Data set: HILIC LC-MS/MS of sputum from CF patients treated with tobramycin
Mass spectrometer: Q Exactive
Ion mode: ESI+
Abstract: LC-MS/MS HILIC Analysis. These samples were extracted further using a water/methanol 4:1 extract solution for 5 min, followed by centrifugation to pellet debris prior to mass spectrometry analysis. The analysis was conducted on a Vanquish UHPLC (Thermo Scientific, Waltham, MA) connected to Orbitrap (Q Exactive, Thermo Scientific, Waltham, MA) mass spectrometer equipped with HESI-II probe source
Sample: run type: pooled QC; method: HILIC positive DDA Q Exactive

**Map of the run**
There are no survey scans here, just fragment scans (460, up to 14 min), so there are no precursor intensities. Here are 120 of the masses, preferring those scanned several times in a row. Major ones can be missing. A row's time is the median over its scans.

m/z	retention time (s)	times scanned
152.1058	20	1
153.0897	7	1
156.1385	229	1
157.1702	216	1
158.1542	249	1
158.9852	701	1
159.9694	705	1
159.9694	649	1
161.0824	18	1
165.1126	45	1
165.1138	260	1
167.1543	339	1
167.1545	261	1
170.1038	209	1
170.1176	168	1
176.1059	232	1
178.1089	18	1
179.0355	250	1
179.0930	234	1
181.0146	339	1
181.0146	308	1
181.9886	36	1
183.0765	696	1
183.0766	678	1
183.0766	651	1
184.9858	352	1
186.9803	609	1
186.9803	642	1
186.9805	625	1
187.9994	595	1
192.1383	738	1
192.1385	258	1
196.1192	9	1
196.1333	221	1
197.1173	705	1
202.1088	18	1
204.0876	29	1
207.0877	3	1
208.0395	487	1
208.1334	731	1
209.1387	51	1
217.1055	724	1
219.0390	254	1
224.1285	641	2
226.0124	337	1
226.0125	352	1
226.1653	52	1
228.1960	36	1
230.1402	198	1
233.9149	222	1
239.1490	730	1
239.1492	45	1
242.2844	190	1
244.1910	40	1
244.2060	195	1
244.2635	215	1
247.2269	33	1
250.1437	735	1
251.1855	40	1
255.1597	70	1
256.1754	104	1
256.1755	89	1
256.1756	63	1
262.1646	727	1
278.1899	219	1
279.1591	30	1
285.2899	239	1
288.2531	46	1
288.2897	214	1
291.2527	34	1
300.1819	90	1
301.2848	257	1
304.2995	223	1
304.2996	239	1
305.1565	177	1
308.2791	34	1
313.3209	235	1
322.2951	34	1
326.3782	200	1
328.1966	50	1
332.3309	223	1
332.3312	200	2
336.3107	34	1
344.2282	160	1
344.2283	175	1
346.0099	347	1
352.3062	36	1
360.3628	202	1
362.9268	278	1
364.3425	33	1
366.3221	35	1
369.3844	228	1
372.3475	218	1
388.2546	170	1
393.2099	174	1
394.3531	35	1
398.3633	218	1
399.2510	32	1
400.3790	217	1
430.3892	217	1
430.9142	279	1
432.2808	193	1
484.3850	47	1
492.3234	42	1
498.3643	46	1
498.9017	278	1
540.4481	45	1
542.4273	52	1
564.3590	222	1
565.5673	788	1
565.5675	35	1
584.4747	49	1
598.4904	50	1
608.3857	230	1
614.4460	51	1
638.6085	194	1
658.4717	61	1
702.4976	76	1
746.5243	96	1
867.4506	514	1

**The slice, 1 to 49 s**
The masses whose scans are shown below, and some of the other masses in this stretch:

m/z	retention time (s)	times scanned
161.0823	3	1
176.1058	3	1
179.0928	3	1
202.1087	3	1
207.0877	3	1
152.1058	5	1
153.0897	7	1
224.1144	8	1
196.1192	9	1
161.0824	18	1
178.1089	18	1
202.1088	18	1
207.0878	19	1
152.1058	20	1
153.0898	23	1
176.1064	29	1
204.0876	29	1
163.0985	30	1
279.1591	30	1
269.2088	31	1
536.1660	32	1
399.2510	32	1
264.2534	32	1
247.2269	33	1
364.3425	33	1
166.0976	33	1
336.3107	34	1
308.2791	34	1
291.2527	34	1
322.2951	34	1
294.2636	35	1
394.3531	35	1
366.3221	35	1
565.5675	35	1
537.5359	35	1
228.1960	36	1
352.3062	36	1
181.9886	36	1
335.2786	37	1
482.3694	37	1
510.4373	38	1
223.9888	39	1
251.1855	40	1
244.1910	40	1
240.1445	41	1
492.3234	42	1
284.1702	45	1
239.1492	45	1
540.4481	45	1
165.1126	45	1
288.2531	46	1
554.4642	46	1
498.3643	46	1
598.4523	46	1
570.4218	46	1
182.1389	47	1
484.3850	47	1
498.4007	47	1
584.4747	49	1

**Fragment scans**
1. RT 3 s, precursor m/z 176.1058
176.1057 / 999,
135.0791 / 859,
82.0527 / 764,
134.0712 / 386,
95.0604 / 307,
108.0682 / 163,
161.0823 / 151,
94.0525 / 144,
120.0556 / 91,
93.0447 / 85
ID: Low-mass fragments fit 161.0823 C8H9N4+, 134.0712 C7H8N3+, 120.0556 C6H6N3+.

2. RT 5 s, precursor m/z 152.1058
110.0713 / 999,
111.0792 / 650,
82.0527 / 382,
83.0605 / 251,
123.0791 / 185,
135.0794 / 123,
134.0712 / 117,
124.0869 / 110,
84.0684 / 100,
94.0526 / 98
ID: Precursor loses NH3 to 135.0794. Low-mass fragments fit 124.0869 C6H10N3+, 110.0713 C5H8N3+, 83.0605 C4H7N2+.

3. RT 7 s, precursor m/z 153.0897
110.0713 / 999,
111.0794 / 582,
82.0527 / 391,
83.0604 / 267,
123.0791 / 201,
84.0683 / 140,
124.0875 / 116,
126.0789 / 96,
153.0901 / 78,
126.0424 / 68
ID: Precursor loses CH2O to 123.0791, C2H2O to 111.0794. Low-mass fragments fit 110.0713 C5H8N3+, 83.0604 C4H7N2+.

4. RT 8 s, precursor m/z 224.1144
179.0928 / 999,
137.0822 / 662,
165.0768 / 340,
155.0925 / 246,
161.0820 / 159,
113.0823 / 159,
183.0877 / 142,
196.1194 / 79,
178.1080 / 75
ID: Likely formula C9H13N5O2 ([M+H]+, ion C9H14N5O2+). Estimated probability 0.74.
Fragment ions: 196.1194: C8H14N5O+ (loss of CO); 183.0877: C7H11N4O2+ (loss of C2H3N); 179.0928: C8H11N4O+ (loss of CH3NO); 178.1080: C8H12N5+ (loss of CH2O2); 165.0768: C7H9N4O+ (loss of C2H5NO); 161.0820: C8H9N4+ (loss of CH5NO2); 155.0925: C6H11N4O+ (loss of C3H3NO); 137.0822: C6H9N4+ (loss of C3H5NO2); 113.0823: C4H9N4+ (loss of C5H5NO2)

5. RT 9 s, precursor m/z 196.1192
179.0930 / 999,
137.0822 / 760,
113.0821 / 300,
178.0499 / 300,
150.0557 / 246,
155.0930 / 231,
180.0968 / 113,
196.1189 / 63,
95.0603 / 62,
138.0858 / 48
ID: Likely formula C8H13N5O ([M+H]+, ion C8H14N5O+). Estimated probability 0.75.
Fragment ions: 196.1189: C8H14N5O+ (precursor); 179.0930: C8H11N4O+ (loss of NH3); 155.0930: C6H11N4O+ (loss of C2H3N); 137.0822: C6H9N4+ (loss of C2H5NO); 113.0821: C4H9N4+ (loss of C4H5NO); 95.0603: C5H7N2+ (loss of C3H7N3O)

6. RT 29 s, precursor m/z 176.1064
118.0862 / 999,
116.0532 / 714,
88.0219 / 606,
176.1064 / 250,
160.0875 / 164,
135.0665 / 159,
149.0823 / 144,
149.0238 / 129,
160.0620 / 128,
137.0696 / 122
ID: The ion is C11H14NO+. Possibly formed in the source.

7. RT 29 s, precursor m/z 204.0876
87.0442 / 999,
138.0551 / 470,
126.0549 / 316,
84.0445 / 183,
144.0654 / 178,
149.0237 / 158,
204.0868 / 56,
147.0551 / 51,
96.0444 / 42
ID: [M+H-H2O]+ of C8H15NO6; a weak lead is N-acetylglucosamine, CC(=O)NC1C(O)OC(CO)C(O)C1O or something close to it. Estimated probability 0.66.
Candidates for C8H15NO6 [M+H-H2O]+, with the chance of each: N-acetylglucosamine, CC(=O)NC1C(O)OC(CO)C(O)C1O: 43%; N-Acetyl-D-Mannosamine, CC(=O)NC(C=O)C(O)C(O)C(O)CO: 9%; CC(=O)NC(O)C1OC(CO)C(O)C1O: 5%; not listed: 43%
Fragment ions: 204.0868: C8H14NO5+ (precursor); 144.0654: C6H10NO3+ (loss of C2H4O2); 138.0551: C7H8NO2+; 126.0549: C6H8NO2+ (loss of C2H6O3); 96.0444: C5H6NO+ (loss of C3H8O4); 87.0442: C4H7O2+ (loss of C4H7NO3); 84.0445: C4H6NO+ (loss of C4H8O4)

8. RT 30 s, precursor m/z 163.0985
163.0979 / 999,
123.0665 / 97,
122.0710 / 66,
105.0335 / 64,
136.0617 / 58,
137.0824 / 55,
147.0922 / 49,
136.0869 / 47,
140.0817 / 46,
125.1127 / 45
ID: The ion is C8H11N4+. This scan alone may not settle the call. Estimated probability 0.90.
Fragment ions: 163.0979: C8H11N4+ (precursor); 137.0824: C6H9N4+ (loss of C2H2); 136.0869: C7H10N3+ (loss of HCN); 123.0665: C5H7N4+ (loss of C3H4); 122.0710: C6H8N3+ (loss of C2H3N)

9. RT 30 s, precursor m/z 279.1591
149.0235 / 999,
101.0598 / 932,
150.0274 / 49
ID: [M+H]+ of C16H22O4; probably Dibutyl phthalate, CCCCOC(=O)c1ccccc1C(=O)OCCCC or a near isomer. Estimated probability 0.71. Likely class: Benzene and substituted derivatives.
Fragment ions: 149.0235: C8H5O3+ (loss of C8H18O); 101.0598: C5H9O2+ (loss of C11H14O2)

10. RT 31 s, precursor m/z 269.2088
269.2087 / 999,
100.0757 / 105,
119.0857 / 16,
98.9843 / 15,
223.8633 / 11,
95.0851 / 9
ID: The ion is C14H30NaO3+. Another ion of the same compound would help confirm this.

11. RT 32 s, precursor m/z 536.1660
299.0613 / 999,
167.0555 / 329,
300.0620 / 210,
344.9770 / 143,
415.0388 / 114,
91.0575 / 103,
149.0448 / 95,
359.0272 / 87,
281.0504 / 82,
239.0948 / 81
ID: Reads as siloxane background ion. Estimated probability 0.95.

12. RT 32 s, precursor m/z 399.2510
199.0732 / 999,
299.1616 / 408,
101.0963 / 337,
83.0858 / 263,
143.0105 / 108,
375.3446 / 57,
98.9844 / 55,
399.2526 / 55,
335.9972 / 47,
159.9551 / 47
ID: Level 2: Tri(butoxyethyl)phosphate | C18H39O7P | [M+H]+ | CCCCOCCOP(=O)(OCCOCCCC)OCCOCCCC.
Fragment ions: 399.2526: C18H40O7P+ (precursor); 299.1616: C12H28O6P+ (*OP(=O)(OCCOCCCC)OCCOCCCC); 199.0732: C6H16O5P+; 143.0105: C2H8O5P+; 101.0963: C6H13O+ (*CCOCCCC); 98.9844: H4O4P+; 83.0858: C6H11+

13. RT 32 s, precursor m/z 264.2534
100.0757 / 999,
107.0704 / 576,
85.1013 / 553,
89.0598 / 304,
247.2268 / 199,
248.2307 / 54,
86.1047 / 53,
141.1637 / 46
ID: The ion is C14H34NO3+. Estimated probability 1.00.
Fragment ions: 247.2268: C14H31O3+ (loss of NH3); 141.1637: C10H21+; 107.0704: C4H11O3+ (loss of C10H23N); 85.1013: C6H13+

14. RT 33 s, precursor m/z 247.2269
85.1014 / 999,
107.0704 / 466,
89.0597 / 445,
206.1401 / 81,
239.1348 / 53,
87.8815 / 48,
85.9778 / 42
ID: [M+H]+ of C14H30O3; a weak lead is 2-(2-decoxyethoxy)ethanol, CCCCCCCCCCOCCOCCO or something close to it. Estimated probability 0.59.
Fragment ions: 107.0704: C4H11O3+ (loss of C10H20); 85.1014: C6H13+ (loss of C8H18O3)

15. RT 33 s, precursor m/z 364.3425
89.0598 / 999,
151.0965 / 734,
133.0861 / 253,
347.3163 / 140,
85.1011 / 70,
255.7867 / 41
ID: [M+NH4]+ of C20H42O4; a weak lead is 2-[2-(2-tetradecoxyethoxy)ethoxy]ethanol, CCCCCCCCCCCCCCOCCOCCOCCO or something close to it. Estimated probability 0.61. Likely class: Organooxygen compounds.
Fragment ions: 347.3163: C20H43O4+ (loss of NH3); 151.0965: C6H15O4+; 85.1011: C6H13+

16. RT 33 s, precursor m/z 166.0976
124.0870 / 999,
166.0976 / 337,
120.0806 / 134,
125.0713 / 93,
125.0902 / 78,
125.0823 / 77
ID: Likely formula C8H11N3O ([M+H]+, ion C8H12N3O+). Estimated probability 0.85.
Fragment ions: 166.0976: C8H12N3O+ (precursor); 125.0713: C6H9N2O+ (loss of C2H3N); 124.0870: C6H10N3+ (loss of C2H2O)

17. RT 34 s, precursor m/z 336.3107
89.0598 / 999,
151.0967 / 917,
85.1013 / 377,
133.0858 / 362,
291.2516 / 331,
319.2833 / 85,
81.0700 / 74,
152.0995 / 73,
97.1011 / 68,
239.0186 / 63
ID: [M+NH4]+ of C18H38O4; probably Triethylene Glycol Monododecyl Ether, CCCCCCCCCCCCOCCOCCOCCO or a near isomer. Estimated probability 0.70.
Fragment ions: 319.2833: C18H39O4+ (loss of NH3); 151.0967: C6H15O4+ (loss of C12H27N); 97.1011: C7H13+; 85.1013: C6H13+; 81.0700: C6H9+

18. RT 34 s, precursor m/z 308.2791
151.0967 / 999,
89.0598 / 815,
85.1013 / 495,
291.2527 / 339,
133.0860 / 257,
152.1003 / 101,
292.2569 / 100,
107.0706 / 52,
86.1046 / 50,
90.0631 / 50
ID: [M+NH4]+ of C16H34O4; a weak lead is 2-[2-(2-decoxyethoxy)ethoxy]ethanol, CCCCCCCCCCOCCOCCOCCO or something close to it. Estimated probability 0.56. Likely class: Organooxygen compounds.
Fragment ions: 291.2527: C16H35O4+ (loss of NH3); 151.0967: C6H15O4+ (loss of C10H23N); 107.0706: C4H11O3+; 85.1013: C6H13+

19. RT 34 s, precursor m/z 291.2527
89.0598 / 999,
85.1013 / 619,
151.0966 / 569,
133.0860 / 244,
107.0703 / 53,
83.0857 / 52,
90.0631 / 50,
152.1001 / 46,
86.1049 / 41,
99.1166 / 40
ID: Elutes with scan 18, and the two masses fit one molecule, C16H34O4, as [M+NH4]+ there and [M+H]+ here. The ion is then C16H35O4+.
Fragment ions: 151.0966: C6H15O4+ (loss of C10H20); 107.0703: C4H11O3+ (loss of C12H24O); 99.1166: C7H15+ (loss of C9H20O4); 85.1013: C6H13+; 83.0857: C6H11+

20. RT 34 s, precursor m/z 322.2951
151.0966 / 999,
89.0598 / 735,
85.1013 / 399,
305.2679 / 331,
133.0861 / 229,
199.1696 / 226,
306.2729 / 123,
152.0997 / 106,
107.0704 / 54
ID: Likely formula C17H36O4 ([M+NH4]+, ion C17H40NO4+). Estimated probability 0.79. Likely class: Organooxygen compounds.
Candidates for C17H36O4 [M+NH4]+, with the chance of each: 2-[2-(2-undecoxyethoxy)ethoxy]ethanol, CCCCCCCCCCCOCCOCCOCCO: 16%; not listed: 84%
Fragment ions: 305.2679: C17H37O4+ (loss of NH3); 151.0966: C6H15O4+ (loss of C11H25N); 107.0704: C4H11O3+; 85.1013: C6H13+

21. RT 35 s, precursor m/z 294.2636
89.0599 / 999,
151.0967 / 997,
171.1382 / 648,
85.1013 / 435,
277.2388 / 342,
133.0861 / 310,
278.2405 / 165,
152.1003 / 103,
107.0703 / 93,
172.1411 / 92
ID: Likely formula C15H32O4 ([M+NH4]+, ion C15H36NO4+). Estimated probability 0.96.
Candidates for C15H32O4 [M+NH4]+, with the chance of each: 2-[2-(2-nonoxyethoxy)ethoxy]ethanol, CCCCCCCCCOCCOCCOCCO: 41%; 2-[2-[2-(3-methyloctoxy)ethoxy]ethoxy]ethanol, CCCCCC(C)CCOCCOCCOCCO: 4%; 2-[2-[2-(7-methyloctoxy)ethoxy]ethoxy]ethanol, CC(C)CCCCCCOCCOCCOCCO: 3%; not listed: 52%
Fragment ions: 151.0967: C6H15O4+ (loss of C9H21N); 107.0703: C4H11O3+ (loss of C11H25NO); 85.1013: C6H13+

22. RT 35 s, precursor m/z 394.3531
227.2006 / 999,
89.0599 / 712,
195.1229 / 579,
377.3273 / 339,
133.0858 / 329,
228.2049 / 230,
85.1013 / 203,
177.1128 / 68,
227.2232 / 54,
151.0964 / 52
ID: The ion is C21H48NO5+. Estimated probability 0.99.
Fragment ions: 377.3273: C21H45O5+ (loss of NH3); 195.1229: C8H19O5+ (loss of C13H29N); 151.0964: C6H15O4+; 85.1013: C6H13+

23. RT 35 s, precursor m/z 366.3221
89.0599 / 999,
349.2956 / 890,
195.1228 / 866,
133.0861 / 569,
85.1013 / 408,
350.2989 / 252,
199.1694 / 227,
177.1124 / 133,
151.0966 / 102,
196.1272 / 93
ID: Likely formula C19H40O5 ([M+NH4]+, ion C19H44NO5+). Estimated probability 0.97. Likely class: Organooxygen compounds.
Candidates for C19H40O5 [M+NH4]+, with the chance of each: 2-[2-[2-(2-undecoxyethoxy)ethoxy]ethoxy]ethanol, CCCCCCCCCCCOCCOCCOCCOCCO: 49%; not listed: 51%
Fragment ions: 349.2956: C19H41O5+ (loss of NH3); 199.1694: C12H23O2+; 195.1228: C8H19O5+ (loss of C11H25N); 151.0966: C6H15O4+; 85.1013: C6H13+

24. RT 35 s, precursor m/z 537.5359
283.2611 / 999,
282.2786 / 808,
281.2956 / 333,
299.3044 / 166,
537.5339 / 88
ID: Likely formula C34H68N2O2 ([M+H]+, ion C34H69N2O2+). Estimated probability 0.98. Likely class: Fatty Acyls.
Candidates for C34H68N2O2 [M+H]+, with the chance of each: N-[2-(hexadecanoylamino)ethyl]hexadecanamide, CCCCCCCCCCCCCCCC(=O)NCCNC(=O)CCCCCCCCCCCCCCC: 47%; N-(2-aminoethyl)-N-hexadecanoylhexadecanamide, CCCCCCCCCCCCCCCC(=O)N(CCN)C(=O)CCCCCCCCCCCCCCC: 4%; 2-hexyl-N-[2-(2-hexyldecanoylamino)ethyl]decanamide, CCCCCCCCC(CCCCCC)C(=O)NCCNC(=O)C(CCCCCC)CCCCCCCC: 3%; not listed: 46%
Fragment ions: 537.5339: C34H69N2O2+ (precursor); 299.3044: C18H39N2O+; 282.2786: C18H36NO+; 281.2956: C18H37N2+

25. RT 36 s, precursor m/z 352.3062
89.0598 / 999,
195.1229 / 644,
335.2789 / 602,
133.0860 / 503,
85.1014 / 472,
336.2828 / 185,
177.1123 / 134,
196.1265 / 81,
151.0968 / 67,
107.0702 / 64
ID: Likely formula C18H38O5 ([M+NH4]+, ion C18H42NO5+). Estimated probability 0.98.
Candidates for C18H38O5 [M+NH4]+, with the chance of each: 2-[2-[2-(2-decoxyethoxy)ethoxy]ethoxy]ethanol, CCCCCCCCCCOCCOCCOCCOCCO: 37%; 2-[2-[2-[2-(8-methylnonoxy)ethoxy]ethoxy]ethoxy]ethanol, CC(C)CCCCCCCOCCOCCOCCOCCO: 5%; not listed: 58%
Fragment ions: 335.2789: C18H39O5+ (loss of NH3); 195.1229: C8H19O5+ (loss of C10H23N); 151.0968: C6H15O4+; 107.0702: C4H11O3+; 85.1014: C6H13+

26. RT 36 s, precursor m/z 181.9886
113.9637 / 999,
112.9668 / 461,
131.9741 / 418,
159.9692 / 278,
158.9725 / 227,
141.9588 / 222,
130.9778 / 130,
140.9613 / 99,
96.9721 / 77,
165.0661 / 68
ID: Reads as inorganic or metal-containing ion. Estimated probability 0.80.

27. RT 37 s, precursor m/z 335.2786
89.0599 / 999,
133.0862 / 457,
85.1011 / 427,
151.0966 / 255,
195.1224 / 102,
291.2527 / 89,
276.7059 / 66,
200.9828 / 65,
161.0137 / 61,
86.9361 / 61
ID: Comes out with scan 25, and together they fit one molecule, C18H38O5, as [M+NH4]+ there and [M+H]+ here. That would make the ion C18H39O5+.
Candidates for C18H38O5 [M+H]+, with the chance of each: 2-[2-[2-(2-decoxyethoxy)ethoxy]ethoxy]ethanol, CCCCCCCCCCOCCOCCOCCOCCO: 44%; 2-[2-[2-[2-(8-methylnonoxy)ethoxy]ethoxy]ethoxy]ethanol, CC(C)CCCCCCCOCCOCCOCCOCCO: 4%; 2-[2-[2-[2-(3-methylnonoxy)ethoxy]ethoxy]ethoxy]ethanol, CCCCCCC(C)CCOCCOCCOCCOCCO: 3%; not listed: 49%
Fragment ions: 291.2527: C16H35O4+ (loss of C2H4O); 195.1224: C8H19O5+ (loss of C10H20); 151.0966: C6H15O4+ (loss of C12H24O); 85.1011: C6H13+

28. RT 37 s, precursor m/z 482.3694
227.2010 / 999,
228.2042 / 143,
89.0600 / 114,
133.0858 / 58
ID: [M+NH4]+ of C24H48O8; probably CCCCCCCCCCCC(=O)OCCOCCOCCOCCOCCOCCO or a near isomer. Estimated probability 0.76.
Fragment ions: 227.2010: C14H27O2+; 133.0858: C6H13O3+; 89.0600: C4H9O2+

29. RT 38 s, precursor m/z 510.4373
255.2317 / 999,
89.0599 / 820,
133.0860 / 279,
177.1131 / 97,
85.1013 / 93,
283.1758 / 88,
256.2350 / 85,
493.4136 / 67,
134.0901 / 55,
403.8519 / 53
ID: [M+NH4]+ of C27H56O7; a weak lead is CCCCCCCCCCCCCCCOCCOCCOCCOCCOCCOCCO or something close to it. Estimated probability 0.51.
Fragment ions: 283.1758: C12H27O7+; 255.2317: C16H31O2+; 85.1013: C6H13+

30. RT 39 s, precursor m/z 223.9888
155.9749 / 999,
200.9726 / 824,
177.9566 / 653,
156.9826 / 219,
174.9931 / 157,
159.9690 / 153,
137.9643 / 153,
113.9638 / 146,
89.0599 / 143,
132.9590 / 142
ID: Reads as inorganic or metal-containing ion. Estimated probability 0.80.

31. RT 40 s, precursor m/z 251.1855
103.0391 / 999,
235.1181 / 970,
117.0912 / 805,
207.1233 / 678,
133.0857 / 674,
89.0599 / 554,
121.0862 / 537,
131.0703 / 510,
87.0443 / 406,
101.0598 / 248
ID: Likely formula C12H26O5 ([M+H]+, ion C12H27O5+). Estimated probability 0.96.
Fragment ions: 207.1233: C9H19O5+ (loss of C3H8); 133.0857: C6H13O3+ (loss of C6H14O2); 131.0703: C6H11O3+; 121.0862: C5H13O3+ (loss of C7H14O2); 117.0912: C6H13O2+ (loss of C6H14O3); 103.0391: C4H7O3+; 101.0598: C5H9O2+; 89.0599: C4H9O2+ (loss of C8H18O3); 87.0443: C4H7O2+

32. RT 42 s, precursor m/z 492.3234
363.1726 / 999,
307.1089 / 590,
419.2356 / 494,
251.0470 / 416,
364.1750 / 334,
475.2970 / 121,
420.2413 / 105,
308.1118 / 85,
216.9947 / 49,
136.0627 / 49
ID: [M+NH4]+ of C28H43O4P; best candidate, uncertain: bis(2,4-ditert-butylphenyl) hydrogen phosphate, CC(C)(C)c1ccc(OP(=O)(O)Oc2ccc(C(C)(C)C)cc2C(C)(C)C)c(C(C)(C)C)c1. Estimated probability 0.64.
Candidates for C28H43O4P [M+NH4]+, with the chance of each: bis(2,4-ditert-butylphenyl) hydrogen phosphate, CC(C)(C)c1ccc(OP(=O)(O)Oc2ccc(C(C)(C)C)cc2C(C)(C)C)c(C(C)(C)C)c1: 64%; bis(2,6-ditert-butylphenyl) hydrogen phosphate, CC(C)(C)c1cccc(C(C)(C)C)c1OP(=O)(O)Oc1c(C(C)(C)C)cccc1C(C)(C)C: 4%; bis(3,5-ditert-butylphenyl) hydrogen phosphate, CC(C)(C)c1cc(OP(=O)(O)Oc2cc(C(C)(C)C)cc(C(C)(C)C)c2)cc(C(C)(C)C)c1: 3%; not listed: 29%
Fragment ions: 475.2970: C28H44O4P+ (loss of NH3); 419.2356: C24H36O4P+ (loss of C4H11N); 363.1726: C20H28O4P+ (loss of C8H19N); 307.1089: C16H20O4P+ (loss of C12H27N); 251.0470: C12H12O4P+

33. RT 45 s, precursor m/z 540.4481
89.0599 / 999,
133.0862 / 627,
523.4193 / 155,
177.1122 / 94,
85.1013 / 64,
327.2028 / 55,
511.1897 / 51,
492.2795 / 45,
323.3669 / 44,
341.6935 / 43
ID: [M+NH4]+ of C28H58O8; a weak lead is CCCCCCCCCCCCCCOCCOCCOCCOCCOCCOCCOCCO or something close to it. Estimated probability 0.58.
Fragment ions: 523.4193: C28H59O8+ (loss of NH3); 85.1013: C6H13+

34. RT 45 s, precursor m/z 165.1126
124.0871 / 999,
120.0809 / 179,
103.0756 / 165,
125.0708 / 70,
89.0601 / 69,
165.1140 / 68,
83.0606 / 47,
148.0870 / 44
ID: Low-mass fragments fit 124.0871 C6H10N3+, 120.0809 C8H10N+, 103.0756 C5H11O2+, 89.0601 C4H9O2+.

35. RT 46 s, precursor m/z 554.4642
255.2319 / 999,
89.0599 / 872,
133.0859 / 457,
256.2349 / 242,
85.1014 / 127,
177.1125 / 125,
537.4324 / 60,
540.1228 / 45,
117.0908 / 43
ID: Best ion formula, uncertain: C29H64NO8+. Estimated probability 0.56.
Candidates for C29H60O8 [M+NH4]+, with the chance of each: CCCCCCCCCCCCCCCOCCOCCOCCOCCOCCOCCOCCO: 36%; not listed: 64%
Fragment ions: 255.2319: C16H31O2+; 117.0908: C6H13O2+; 85.1014: C6H13+

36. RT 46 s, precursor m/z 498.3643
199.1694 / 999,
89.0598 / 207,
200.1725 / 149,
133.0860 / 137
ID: [M+NH4]+ of C24H48O9, probably CCCCCCCCCC(=O)OCCOCCOCCOCCOCCOCCOCCO. Estimated probability 0.72. Likely class: Fatty Acyls.
Candidates for C24H48O9 [M+NH4]+, with the chance of each: CCCCCCCCCC(=O)OCCOCCOCCOCCOCCOCCOCCO: 72%; not listed: 28%
Fragment ions: 199.1694: C12H23O2+ (*CCOC(=O)CCCCCCCCC); 133.0860: C6H13O3+ (*CCOCCOCCO); 89.0598: C4H9O2+ (*CCOCCO)

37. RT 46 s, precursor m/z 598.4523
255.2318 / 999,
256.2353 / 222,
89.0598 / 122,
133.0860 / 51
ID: [M+NH4]+ of C30H60O10; probably CCCCCCCCCCCCCC(=O)OCCOCCOCCOCCOCCOCCOCCOCCO or a near isomer. Estimated probability 0.74.
Fragment ions: 255.2318: C16H31O2+; 133.0860: C6H13O3+; 89.0598: C4H9O2+

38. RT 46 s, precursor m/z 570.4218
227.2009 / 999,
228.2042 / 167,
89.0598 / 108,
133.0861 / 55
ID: [M+NH4]+ of C28H56O10; probably CCCCCCCCCCCC(=O)OCCOCCOCCOCCOCCOCCOCCOCCO or a near isomer. Estimated probability 0.76.
Fragment ions: 227.2009: C14H27O2+; 133.0861: C6H13O3+; 89.0598: C4H9O2+

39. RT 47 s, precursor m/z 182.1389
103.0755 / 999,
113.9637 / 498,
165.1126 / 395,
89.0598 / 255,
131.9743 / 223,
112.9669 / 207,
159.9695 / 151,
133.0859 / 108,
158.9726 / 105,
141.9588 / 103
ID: [M+NH4]+ of C7H16O4; best candidate, uncertain: Triethylene glycol monomethyl ether, COCCOCCOCCO. Estimated probability 0.52.
Candidates for C7H16O4 [M+NH4]+, with the chance of each: Triethylene glycol monomethyl ether, COCCOCCOCCO: 52%; not listed: 48%
Fragment ions: 165.1126: C7H17O4+ (loss of NH3); 133.0859: C6H13O3+; 103.0755: C5H11O2+; 89.0598: C4H9O2+

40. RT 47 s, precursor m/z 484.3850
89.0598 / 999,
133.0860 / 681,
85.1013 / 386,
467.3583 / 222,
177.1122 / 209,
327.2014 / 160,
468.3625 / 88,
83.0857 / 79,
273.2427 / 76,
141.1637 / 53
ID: [M+NH4]+ of C24H50O8; a weak lead is CCCCCCCCCCOCCOCCOCCOCCOCCOCCOCCO or something close to it. Estimated probability 0.65.
Fragment ions: 467.3583: C24H51O8+ (loss of NH3); 327.2014: C14H31O8+ (loss of C10H23N); 177.1122: C8H17O4+; 141.1637: C10H21+; 133.0860: C6H13O3+; 89.0598: C4H9O2+; 85.1013: C6H13+; 83.0857: C6H11+

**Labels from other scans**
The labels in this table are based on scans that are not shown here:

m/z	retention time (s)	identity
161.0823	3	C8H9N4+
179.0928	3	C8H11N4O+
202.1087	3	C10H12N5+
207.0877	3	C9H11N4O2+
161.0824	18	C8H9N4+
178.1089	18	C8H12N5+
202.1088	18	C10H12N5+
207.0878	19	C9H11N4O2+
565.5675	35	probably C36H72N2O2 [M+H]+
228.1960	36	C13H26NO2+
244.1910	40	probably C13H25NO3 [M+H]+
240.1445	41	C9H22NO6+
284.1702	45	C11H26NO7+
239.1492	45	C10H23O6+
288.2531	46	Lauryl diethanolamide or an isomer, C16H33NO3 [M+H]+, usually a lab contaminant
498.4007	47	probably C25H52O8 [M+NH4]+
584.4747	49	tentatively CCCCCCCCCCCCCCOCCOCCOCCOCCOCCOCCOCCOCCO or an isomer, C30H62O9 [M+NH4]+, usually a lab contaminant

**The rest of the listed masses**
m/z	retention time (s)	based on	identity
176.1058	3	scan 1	not assigned
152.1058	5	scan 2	not assigned
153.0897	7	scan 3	not assigned
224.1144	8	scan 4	probably C9H13N5O2 [M+H]+
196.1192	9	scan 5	probably C8H13N5O [M+H]+
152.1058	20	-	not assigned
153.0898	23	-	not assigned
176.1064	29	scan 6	probably C11H14NO+
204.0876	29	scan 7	tentatively N-acetylglucosamine or an isomer, C8H15NO6 [M+H-H2O]+
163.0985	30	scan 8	probably C8H11N4+
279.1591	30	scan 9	likely Dibutyl phthalate or an isomer, C16H22O4 [M+H]+, usually a lab contaminant
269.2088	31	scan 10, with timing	probably [M+Na]+ of the molecule that gives 247.2269 (tentatively 2-(2-decoxyethoxy)ethanol or an isomer), usually a lab contaminant
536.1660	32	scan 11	probably a siloxane background ion
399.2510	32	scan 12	putatively Tri(butoxyethyl)phosphate, C18H39O7P [M+H]+, usually a lab contaminant
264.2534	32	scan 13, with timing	probably [M+NH4]+ of the molecule that gives 247.2269 (tentatively 2-(2-decoxyethoxy)ethanol or an isomer), usually a lab contaminant
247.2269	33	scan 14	tentatively 2-(2-decoxyethoxy)ethanol or an isomer, C14H30O3 [M+H]+, usually a lab contaminant
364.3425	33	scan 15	tentatively 2-[2-(2-tetradecoxyethoxy)ethoxy]ethanol or an isomer, C20H42O4 [M+NH4]+, usually a lab contaminant
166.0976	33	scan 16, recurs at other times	probably C8H11N3O [M+H]+ (perhaps background, or a peak's tail)
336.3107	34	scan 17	likely Triethylene Glycol Monododecyl Ether or an isomer, C18H38O4 [M+NH4]+, usually a lab contaminant
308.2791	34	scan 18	tentatively 2-[2-(2-decoxyethoxy)ethoxy]ethanol or an isomer, C16H34O4 [M+NH4]+, usually a lab contaminant
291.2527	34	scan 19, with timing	probably [M+H]+ of the molecule that gives 308.2791 (tentatively 2-[2-(2-decoxyethoxy)ethoxy]ethanol or an isomer), usually a lab contaminant
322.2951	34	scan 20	probably C17H36O4 [M+NH4]+
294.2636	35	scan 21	probably C15H32O4 [M+NH4]+
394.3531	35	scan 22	C21H48NO5+
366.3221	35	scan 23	probably C19H40O5 [M+NH4]+
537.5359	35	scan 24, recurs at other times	probably C34H68N2O2 [M+H]+ (perhaps background, or a peak's tail)
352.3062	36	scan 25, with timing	probably [M+NH4]+ of the molecule that gives 335.2786 (C18H38O5)
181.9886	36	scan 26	probably an inorganic or metal-containing ion
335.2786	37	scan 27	probably C18H38O5 [M+H]+
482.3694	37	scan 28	likely CCCCCCCCCCCC(=O)OCCOCCOCCOCCOCCOCCO or an isomer, C24H48O8 [M+NH4]+, usually a lab contaminant
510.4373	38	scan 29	tentatively CCCCCCCCCCCCCCCOCCOCCOCCOCCOCCOCCO or an isomer, C27H56O7 [M+NH4]+, usually a lab contaminant
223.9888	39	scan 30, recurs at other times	probably an inorganic or metal-containing ion (perhaps background, or a peak's tail)
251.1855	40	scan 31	probably C12H26O5 [M+H]+
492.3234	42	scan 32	tentatively bis(2,4-ditert-butylphenyl) hydrogen phosphate, C28H43O4P [M+NH4]+, usually a lab contaminant
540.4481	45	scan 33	tentatively CCCCCCCCCCCCCCOCCOCCOCCOCCOCCOCCOCCO or an isomer, C28H58O8 [M+NH4]+, usually a lab contaminant
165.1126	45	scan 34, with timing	probably [M+H]+ of the molecule that gives 182.1389 (tentatively Triethylene glycol monomethyl ether), usually a lab contaminant
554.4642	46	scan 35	tentatively C29H64NO8+
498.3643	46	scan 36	likely CCCCCCCCCC(=O)OCCOCCOCCOCCOCCOCCOCCO, C24H48O9 [M+NH4]+, usually a lab contaminant
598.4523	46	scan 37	likely CCCCCCCCCCCCCC(=O)OCCOCCOCCOCCOCCOCCOCCOCCO or an isomer, C30H60O10 [M+NH4]+, usually a lab contaminant
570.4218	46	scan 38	likely CCCCCCCCCCCC(=O)OCCOCCOCCOCCOCCOCCOCCOCCO or an isomer, C28H56O10 [M+NH4]+, usually a lab contaminant
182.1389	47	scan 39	tentatively Triethylene glycol monomethyl ether, C7H16O4 [M+NH4]+, usually a lab contaminant
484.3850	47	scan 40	tentatively CCCCCCCCCCOCCOCCOCCOCCOCCOCCOCCO or an isomer, C24H50O8 [M+NH4]+, usually a lab contaminant

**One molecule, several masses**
- At 33 s, 3 masses probably come from one molecule, tentatively 2-(2-decoxyethoxy)ethanol or an isomer (C14H30O3), usually a lab contaminant: 247.2269 [M+H]+, 269.2088 [M+Na]+ and 264.2534 [M+NH4]+.
- At 34 s, 2 masses probably come from one molecule, tentatively 2-[2-(2-decoxyethoxy)ethoxy]ethanol or an isomer (C16H34O4), usually a lab contaminant: 308.2791 [M+NH4]+ and 291.2527 [M+H]+.
- At 37 s, 2 masses probably come from one molecule, C18H38O5: 335.2786 [M+H]+ and 352.3062 [M+NH4]+.
- At 47 s, 2 masses probably come from one molecule, tentatively Triethylene glycol monomethyl ether (C7H16O4), usually a lab contaminant: 182.1389 [M+NH4]+ and 165.1126 [M+H]+.